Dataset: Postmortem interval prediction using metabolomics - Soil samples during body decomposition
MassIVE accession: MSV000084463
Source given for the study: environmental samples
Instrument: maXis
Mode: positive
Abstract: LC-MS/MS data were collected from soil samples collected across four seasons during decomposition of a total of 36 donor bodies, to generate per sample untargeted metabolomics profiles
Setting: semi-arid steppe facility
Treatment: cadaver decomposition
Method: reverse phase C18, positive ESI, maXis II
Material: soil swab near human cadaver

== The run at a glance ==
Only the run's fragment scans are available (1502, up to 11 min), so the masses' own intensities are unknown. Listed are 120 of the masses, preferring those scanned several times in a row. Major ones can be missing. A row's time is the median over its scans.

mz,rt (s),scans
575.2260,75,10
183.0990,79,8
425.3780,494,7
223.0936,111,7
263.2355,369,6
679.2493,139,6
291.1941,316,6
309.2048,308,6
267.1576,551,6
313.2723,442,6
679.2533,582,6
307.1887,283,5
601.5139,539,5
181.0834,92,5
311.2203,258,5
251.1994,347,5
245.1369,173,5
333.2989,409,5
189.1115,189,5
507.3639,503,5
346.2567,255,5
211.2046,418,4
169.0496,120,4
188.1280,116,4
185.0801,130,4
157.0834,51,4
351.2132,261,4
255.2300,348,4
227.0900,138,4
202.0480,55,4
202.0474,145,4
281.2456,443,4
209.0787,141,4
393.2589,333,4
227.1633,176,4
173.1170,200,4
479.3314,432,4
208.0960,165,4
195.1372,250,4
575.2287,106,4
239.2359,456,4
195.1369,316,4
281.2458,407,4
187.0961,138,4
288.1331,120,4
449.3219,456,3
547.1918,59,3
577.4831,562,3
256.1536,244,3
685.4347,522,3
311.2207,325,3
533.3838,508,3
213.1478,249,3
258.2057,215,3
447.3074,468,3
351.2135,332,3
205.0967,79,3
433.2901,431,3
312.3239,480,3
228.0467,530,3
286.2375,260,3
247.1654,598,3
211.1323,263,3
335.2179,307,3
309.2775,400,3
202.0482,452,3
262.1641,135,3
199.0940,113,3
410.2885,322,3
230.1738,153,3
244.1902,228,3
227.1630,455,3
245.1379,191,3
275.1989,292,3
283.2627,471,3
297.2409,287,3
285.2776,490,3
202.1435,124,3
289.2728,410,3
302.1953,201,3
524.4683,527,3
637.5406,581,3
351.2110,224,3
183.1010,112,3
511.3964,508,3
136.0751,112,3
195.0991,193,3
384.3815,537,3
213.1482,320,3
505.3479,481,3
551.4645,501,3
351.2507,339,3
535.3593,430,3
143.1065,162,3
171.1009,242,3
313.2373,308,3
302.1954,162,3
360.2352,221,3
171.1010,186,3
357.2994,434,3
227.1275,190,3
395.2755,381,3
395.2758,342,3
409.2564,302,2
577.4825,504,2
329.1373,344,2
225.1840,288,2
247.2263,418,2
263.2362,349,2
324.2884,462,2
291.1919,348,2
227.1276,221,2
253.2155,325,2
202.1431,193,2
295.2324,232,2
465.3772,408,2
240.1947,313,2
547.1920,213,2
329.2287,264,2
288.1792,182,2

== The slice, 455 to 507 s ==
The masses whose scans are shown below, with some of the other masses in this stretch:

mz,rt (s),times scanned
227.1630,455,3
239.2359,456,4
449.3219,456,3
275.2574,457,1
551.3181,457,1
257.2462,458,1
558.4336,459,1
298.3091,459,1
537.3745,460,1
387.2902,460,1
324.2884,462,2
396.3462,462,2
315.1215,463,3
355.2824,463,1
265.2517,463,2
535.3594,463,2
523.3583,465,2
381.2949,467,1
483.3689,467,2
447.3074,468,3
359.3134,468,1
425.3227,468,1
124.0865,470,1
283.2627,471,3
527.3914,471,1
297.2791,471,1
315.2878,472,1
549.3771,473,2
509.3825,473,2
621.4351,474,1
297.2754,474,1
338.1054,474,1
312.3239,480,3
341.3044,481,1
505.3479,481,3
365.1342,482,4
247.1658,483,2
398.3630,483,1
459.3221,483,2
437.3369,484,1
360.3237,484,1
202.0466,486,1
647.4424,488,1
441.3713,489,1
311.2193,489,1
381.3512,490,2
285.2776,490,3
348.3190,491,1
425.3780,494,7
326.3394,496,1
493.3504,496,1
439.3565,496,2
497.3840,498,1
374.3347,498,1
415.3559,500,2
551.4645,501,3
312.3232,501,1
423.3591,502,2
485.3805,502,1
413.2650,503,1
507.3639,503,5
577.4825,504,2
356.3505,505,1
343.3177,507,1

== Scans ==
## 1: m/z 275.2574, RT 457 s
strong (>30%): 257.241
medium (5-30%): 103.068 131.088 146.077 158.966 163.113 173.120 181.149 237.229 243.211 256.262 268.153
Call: Tentative composition C16H35O3+. This ion alone may not settle the call. Much of the strong signal is not assigned to this ion.

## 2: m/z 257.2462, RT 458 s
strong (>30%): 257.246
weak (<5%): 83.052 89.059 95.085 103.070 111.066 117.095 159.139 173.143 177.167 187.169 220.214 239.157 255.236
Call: Tentative composition C16H33O2+.

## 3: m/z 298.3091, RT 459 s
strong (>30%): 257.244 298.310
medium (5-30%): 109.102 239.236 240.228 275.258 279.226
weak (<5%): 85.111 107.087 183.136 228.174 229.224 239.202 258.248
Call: Tentative composition C19H40NO+.

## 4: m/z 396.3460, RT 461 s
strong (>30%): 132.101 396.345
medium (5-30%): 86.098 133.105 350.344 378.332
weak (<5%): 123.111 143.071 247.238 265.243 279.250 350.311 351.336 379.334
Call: C24H46NO3+; most likely C24H45NO3 as [M+H]+. No structure assigned. Class: Carboxylic acids and derivatives.
Fragment ions: 86.098 C5H12N+ | 132.101 C6H14NO2+ | 350.344 C23H44NO+ (CH2O2 lost) | 396.345 C24H46NO3+ (precursor)

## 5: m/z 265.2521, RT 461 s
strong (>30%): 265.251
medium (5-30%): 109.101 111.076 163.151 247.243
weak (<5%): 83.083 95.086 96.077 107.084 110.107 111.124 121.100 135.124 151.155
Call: The ion is C18H33O+.

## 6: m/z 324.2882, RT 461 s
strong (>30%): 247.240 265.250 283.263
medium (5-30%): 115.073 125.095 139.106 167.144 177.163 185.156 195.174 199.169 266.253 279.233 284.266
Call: Tentative composition C20H38NO2+.
Fragment ions: 125.095 C8H13O+ (C12H25NO lost) | 167.144 C11H19O+ (C9H19NO lost) | 177.163 C13H21+ (C7H17NO2 lost) | 185.156 C11H21O2+ (C9H17N lost) | 195.174 C13H23O+ (C7H15NO lost) | 199.169 C12H23O2+ (C8H15N lost) | 247.240 C18H31+ (C2H7NO2 lost) | 265.250 C18H33O+ (C2H5NO lost) | 279.233 C18H31O2+ (C2H7N lost) | 283.263 C18H35O2+ (C2H3N lost)

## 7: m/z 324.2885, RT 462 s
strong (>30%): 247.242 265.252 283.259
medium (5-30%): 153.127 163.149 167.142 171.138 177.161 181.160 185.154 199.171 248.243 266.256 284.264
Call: Tentative composition C20H38NO2+.
Fragment ions: 153.127 C10H17O+ (C10H21NO lost) | 163.149 C12H19+ (C8H19NO2 lost) | 167.142 C11H19O+ (C9H19NO lost) | 171.138 C10H19O2+ (C10H19N lost) | 181.160 C12H21O+ (C8H17NO lost) | 185.154 C11H21O2+ (C9H17N lost) | 199.171 C12H23O2+ (C8H15N lost) | 247.242 C18H31+ (C2H7NO2 lost) | 265.252 C18H33O+ (C2H5NO lost)

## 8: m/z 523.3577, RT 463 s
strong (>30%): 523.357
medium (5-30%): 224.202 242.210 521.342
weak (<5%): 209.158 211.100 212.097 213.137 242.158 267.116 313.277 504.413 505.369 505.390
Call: The ion is C28H52NaO7+. This ion alone may not settle the call.

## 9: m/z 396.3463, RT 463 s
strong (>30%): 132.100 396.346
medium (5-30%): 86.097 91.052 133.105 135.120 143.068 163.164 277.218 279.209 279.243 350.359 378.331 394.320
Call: The ion is C24H46NO3+. This scan alone may not settle the call.

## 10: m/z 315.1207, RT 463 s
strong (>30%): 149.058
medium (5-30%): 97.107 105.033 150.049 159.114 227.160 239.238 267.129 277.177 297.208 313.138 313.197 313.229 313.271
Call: [M+H]+ of C18H18O5; best candidate, uncertain: Diethylene glycol dibenzoate, O=C(OCCOCCOC(=O)c1ccccc1)c1ccccc1.
Fragment ions: 105.033 C7H5O+ | 149.058 C9H9O2+ (C9H10O3 lost)
Candidates for C18H18O5 [M+H]+, with the chance of each: Diethylene glycol dibenzoate, O=C(OCCOCCOC(=O)c1ccccc1)c1ccccc1: 0.54 | none of these: 0.46

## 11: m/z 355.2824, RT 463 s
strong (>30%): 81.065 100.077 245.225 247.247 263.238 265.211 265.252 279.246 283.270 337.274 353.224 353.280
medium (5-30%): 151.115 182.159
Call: Tentative composition C21H39O4+. Much of the strong signal is not assigned to this ion.

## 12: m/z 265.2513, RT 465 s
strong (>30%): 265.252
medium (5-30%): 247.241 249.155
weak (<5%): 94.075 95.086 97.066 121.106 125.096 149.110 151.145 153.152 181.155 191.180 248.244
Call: The ion is C18H33O+.

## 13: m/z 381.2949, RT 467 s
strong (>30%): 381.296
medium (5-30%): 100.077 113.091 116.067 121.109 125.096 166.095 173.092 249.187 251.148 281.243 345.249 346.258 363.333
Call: The ion is C21H42NaO4+. This ion alone may not settle the call.

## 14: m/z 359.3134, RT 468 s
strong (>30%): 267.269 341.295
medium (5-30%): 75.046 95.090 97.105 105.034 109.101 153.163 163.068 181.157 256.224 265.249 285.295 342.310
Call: C21H43O4+; most likely C21H42O4 as [M+H]+. No structure assigned.
Fragment ions: 109.101 C8H13+ | 153.163 C11H21+ | 181.157 C12H21O+ | 265.249 C18H33O+ | 267.269 C18H35O+ (C3H8O3 lost)

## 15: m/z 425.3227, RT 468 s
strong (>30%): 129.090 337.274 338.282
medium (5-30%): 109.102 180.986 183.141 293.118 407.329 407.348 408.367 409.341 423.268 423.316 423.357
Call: Low-mass fragments fit 109.102 C8H13+. Ranked ion formulas (unconfirmed): C25H45O5+ 0.15.

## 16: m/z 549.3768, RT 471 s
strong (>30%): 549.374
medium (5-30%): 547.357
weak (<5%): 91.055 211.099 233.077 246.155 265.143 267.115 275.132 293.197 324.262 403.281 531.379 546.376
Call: The ion is C30H54NaO7+. This ion alone may not settle the call.

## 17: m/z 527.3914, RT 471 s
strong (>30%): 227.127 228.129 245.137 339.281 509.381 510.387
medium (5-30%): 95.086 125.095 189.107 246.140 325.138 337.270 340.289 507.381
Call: Tentative composition C30H55O7+.
Fragment ions: 95.086 C7H11+ | 125.095 C8H13O+ | 227.127 C12H19O4+ | 245.137 C12H21O5+ | 337.270 C21H37O3+ (C9H18O4 lost) | 509.381 C30H53O6+ (H2O lost)

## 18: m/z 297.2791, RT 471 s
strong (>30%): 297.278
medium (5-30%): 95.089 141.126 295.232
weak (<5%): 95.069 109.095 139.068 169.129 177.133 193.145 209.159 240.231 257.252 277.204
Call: Tentative composition C19H37O2+. This ion alone may not settle the call.

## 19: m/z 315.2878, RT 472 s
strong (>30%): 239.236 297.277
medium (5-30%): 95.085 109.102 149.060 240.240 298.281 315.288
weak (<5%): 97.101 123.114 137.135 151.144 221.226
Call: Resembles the [M+H]+ spectrum of Ceratodictyol (CCCCCCCCCCC(O)C=CCCCOCC(O)CO, m/z 331.2843); the precursor differs by -O. Ion C19H39O3+, neutral C19H38O3. Probably one oxygen fewer (a deoxy form); the site is not known. Treat the relationship as a lead only.
Fragment ions: 95.085 C7H11+ | 97.101 C7H13+ | 109.102 C8H13+ | 221.226 C16H29+ | 239.236 C16H31O+ (C3H8O2 lost) | 297.277 C19H37O2+ (H2O lost) | 315.288 C19H39O3+ (precursor)

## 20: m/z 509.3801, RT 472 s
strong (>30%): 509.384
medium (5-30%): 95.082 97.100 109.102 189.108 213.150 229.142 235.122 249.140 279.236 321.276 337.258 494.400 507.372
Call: Tentative composition C30H53O6+. This scan alone may not settle the call.

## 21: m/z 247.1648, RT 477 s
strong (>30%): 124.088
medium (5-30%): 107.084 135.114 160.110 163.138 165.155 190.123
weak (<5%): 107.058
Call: Tentative composition C12H19N6+. This scan alone may not settle the call.
Fragment ions: 107.084 C8H11+ (C4H8N6 lost) | 124.088 C6H10N3+ (C6H9N3 lost)

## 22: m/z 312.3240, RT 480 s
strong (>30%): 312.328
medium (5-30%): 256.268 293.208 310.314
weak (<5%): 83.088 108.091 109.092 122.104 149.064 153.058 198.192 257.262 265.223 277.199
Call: Tentative composition C20H42NO+. This scan alone may not settle the call.

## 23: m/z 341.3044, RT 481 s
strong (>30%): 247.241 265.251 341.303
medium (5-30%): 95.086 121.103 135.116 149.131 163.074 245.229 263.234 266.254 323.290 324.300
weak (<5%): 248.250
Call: The ion is C21H41O3+. Class: Fatty Acyls.
Fragment ions: 95.086 C7H11+ | 121.103 C9H13+ | 135.116 C10H15+ | 149.131 C11H17+ | 245.229 C18H29+ | 247.241 C18H31+ | 263.234 C18H31O+ | 265.251 C18H33O+ (C3H8O2 lost) | 341.303 C21H41O3+ (precursor)

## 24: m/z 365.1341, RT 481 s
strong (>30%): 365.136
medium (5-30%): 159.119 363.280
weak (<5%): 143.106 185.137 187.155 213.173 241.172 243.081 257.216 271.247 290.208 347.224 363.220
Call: Tentative composition C20H22NaO5+. This ion alone may not settle the call.

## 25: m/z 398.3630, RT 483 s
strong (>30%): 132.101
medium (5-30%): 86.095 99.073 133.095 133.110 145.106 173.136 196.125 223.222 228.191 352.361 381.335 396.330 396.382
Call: C24H48NO3+; most likely C24H47NO3 as [M+H]+. No structure assigned. Class: Carboxylic acids and derivatives.
Fragment ions: 86.095 C5H12N+ | 132.101 C6H14NO2+ | 352.361 C23H46NO+ (CH2O2 lost) | 381.335 C24H45O3+ (NH3 lost)

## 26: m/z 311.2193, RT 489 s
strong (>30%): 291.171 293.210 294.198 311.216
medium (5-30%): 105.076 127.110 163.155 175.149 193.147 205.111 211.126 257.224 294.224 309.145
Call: Precursor loses H2O to 293.210. Low-mass fragments fit 163.155 C6H19N4O+.

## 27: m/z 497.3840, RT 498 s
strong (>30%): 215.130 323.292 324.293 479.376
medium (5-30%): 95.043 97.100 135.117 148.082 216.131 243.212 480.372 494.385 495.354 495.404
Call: Precursor loses H2O to 479.376. Low-mass fragments fit 97.100 C7H13+.

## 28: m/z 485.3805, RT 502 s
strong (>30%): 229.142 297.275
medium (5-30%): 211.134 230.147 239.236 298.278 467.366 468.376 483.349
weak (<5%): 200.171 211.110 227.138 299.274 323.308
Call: Tentative composition C28H53O6+. This ion alone may not settle the call.
Fragment ions: 211.110 C15H15O+ | 211.134 C12H19O3+ | 229.142 C12H21O4+ | 239.236 C16H31O+ | 297.275 C19H37O2+ (C9H16O4 lost)

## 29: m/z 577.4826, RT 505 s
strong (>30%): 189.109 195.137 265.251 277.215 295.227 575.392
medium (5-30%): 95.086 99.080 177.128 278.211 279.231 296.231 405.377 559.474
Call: The ion is C36H65O5+.
Fragment ions: 95.086 C7H11+ | 99.080 C6H11O+ | 177.128 C12H17O+ | 195.137 C12H19O2+ | 265.251 C18H33O+ | 277.215 C18H29O2+ | 279.231 C18H31O2+ | 295.227 C18H31O3+ | 405.377 C27H49O2+ (C9H16O3 lost) | 559.474 C36H63O4+ (H2O lost)

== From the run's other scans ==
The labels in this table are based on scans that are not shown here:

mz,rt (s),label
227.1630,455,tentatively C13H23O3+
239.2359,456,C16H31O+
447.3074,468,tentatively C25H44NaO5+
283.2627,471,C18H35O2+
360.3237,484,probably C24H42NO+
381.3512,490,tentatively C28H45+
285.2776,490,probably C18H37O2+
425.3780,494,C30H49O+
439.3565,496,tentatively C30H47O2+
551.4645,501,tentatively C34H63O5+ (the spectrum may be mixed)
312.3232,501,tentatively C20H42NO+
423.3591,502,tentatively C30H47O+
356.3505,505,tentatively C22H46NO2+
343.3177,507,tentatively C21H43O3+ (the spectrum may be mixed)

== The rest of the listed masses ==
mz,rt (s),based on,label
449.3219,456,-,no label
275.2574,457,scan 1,tentatively C16H35O3+ (the spectrum may be mixed)
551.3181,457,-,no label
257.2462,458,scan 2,tentatively C16H33O2+
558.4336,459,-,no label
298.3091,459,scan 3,tentatively C19H40NO+
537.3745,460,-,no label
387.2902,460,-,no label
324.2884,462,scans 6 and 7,tentatively C20H38NO2+
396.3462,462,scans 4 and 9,probably C24H45NO3 [M+H]+
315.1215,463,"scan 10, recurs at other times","tentatively Diethylene glycol dibenzoate, C18H18O5 [M+H]+, usually a lab contaminant (perhaps background, or a peak's tail)"
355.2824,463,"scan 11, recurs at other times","tentatively C21H39O4+ (the spectrum may be mixed) (perhaps background, or a peak's tail)"
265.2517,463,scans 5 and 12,probably C18H33O+
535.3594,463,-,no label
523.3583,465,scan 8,probably C28H52NaO7+
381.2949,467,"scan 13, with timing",probably [M+Na]+ of the molecule that gives 359.3134 (C21H42O4)
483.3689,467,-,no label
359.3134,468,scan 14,probably C21H42O4 [M+H]+
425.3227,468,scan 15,no label
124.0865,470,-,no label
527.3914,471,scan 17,tentatively C30H55O7+
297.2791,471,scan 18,tentatively C19H37O2+
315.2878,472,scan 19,probably C19H38O3 [M+H]+
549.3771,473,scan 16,probably C30H54NaO7+
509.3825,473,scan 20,tentatively C30H53O6+
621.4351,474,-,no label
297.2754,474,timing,probably [M+H-H2O]+ of the molecule that gives 315.2878 (C19H38O3)
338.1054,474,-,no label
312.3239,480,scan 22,tentatively C20H42NO+
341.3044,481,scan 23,C21H41O3+
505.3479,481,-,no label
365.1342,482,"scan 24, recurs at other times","tentatively C20H22NaO5+ (perhaps background, or a peak's tail)"
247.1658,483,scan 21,tentatively C12H19N6+
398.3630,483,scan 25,probably C24H47NO3 [M+H]+
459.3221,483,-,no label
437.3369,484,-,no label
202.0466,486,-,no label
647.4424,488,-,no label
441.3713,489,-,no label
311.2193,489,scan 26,no label
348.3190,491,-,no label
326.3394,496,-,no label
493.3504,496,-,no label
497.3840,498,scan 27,no label
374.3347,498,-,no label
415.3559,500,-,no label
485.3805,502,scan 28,tentatively C28H53O6+
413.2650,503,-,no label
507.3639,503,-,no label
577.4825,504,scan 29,C36H65O5+

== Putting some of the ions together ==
- At 468 s, 2 masses probably come from one molecule, C21H42O4: 359.3134 [M+H]+ and 381.2949 [M+Na]+.
- At 472 s, 2 masses probably come from one molecule, C19H38O3: 315.2878 [M+H]+ and 297.2754 [M+H-H2O]+.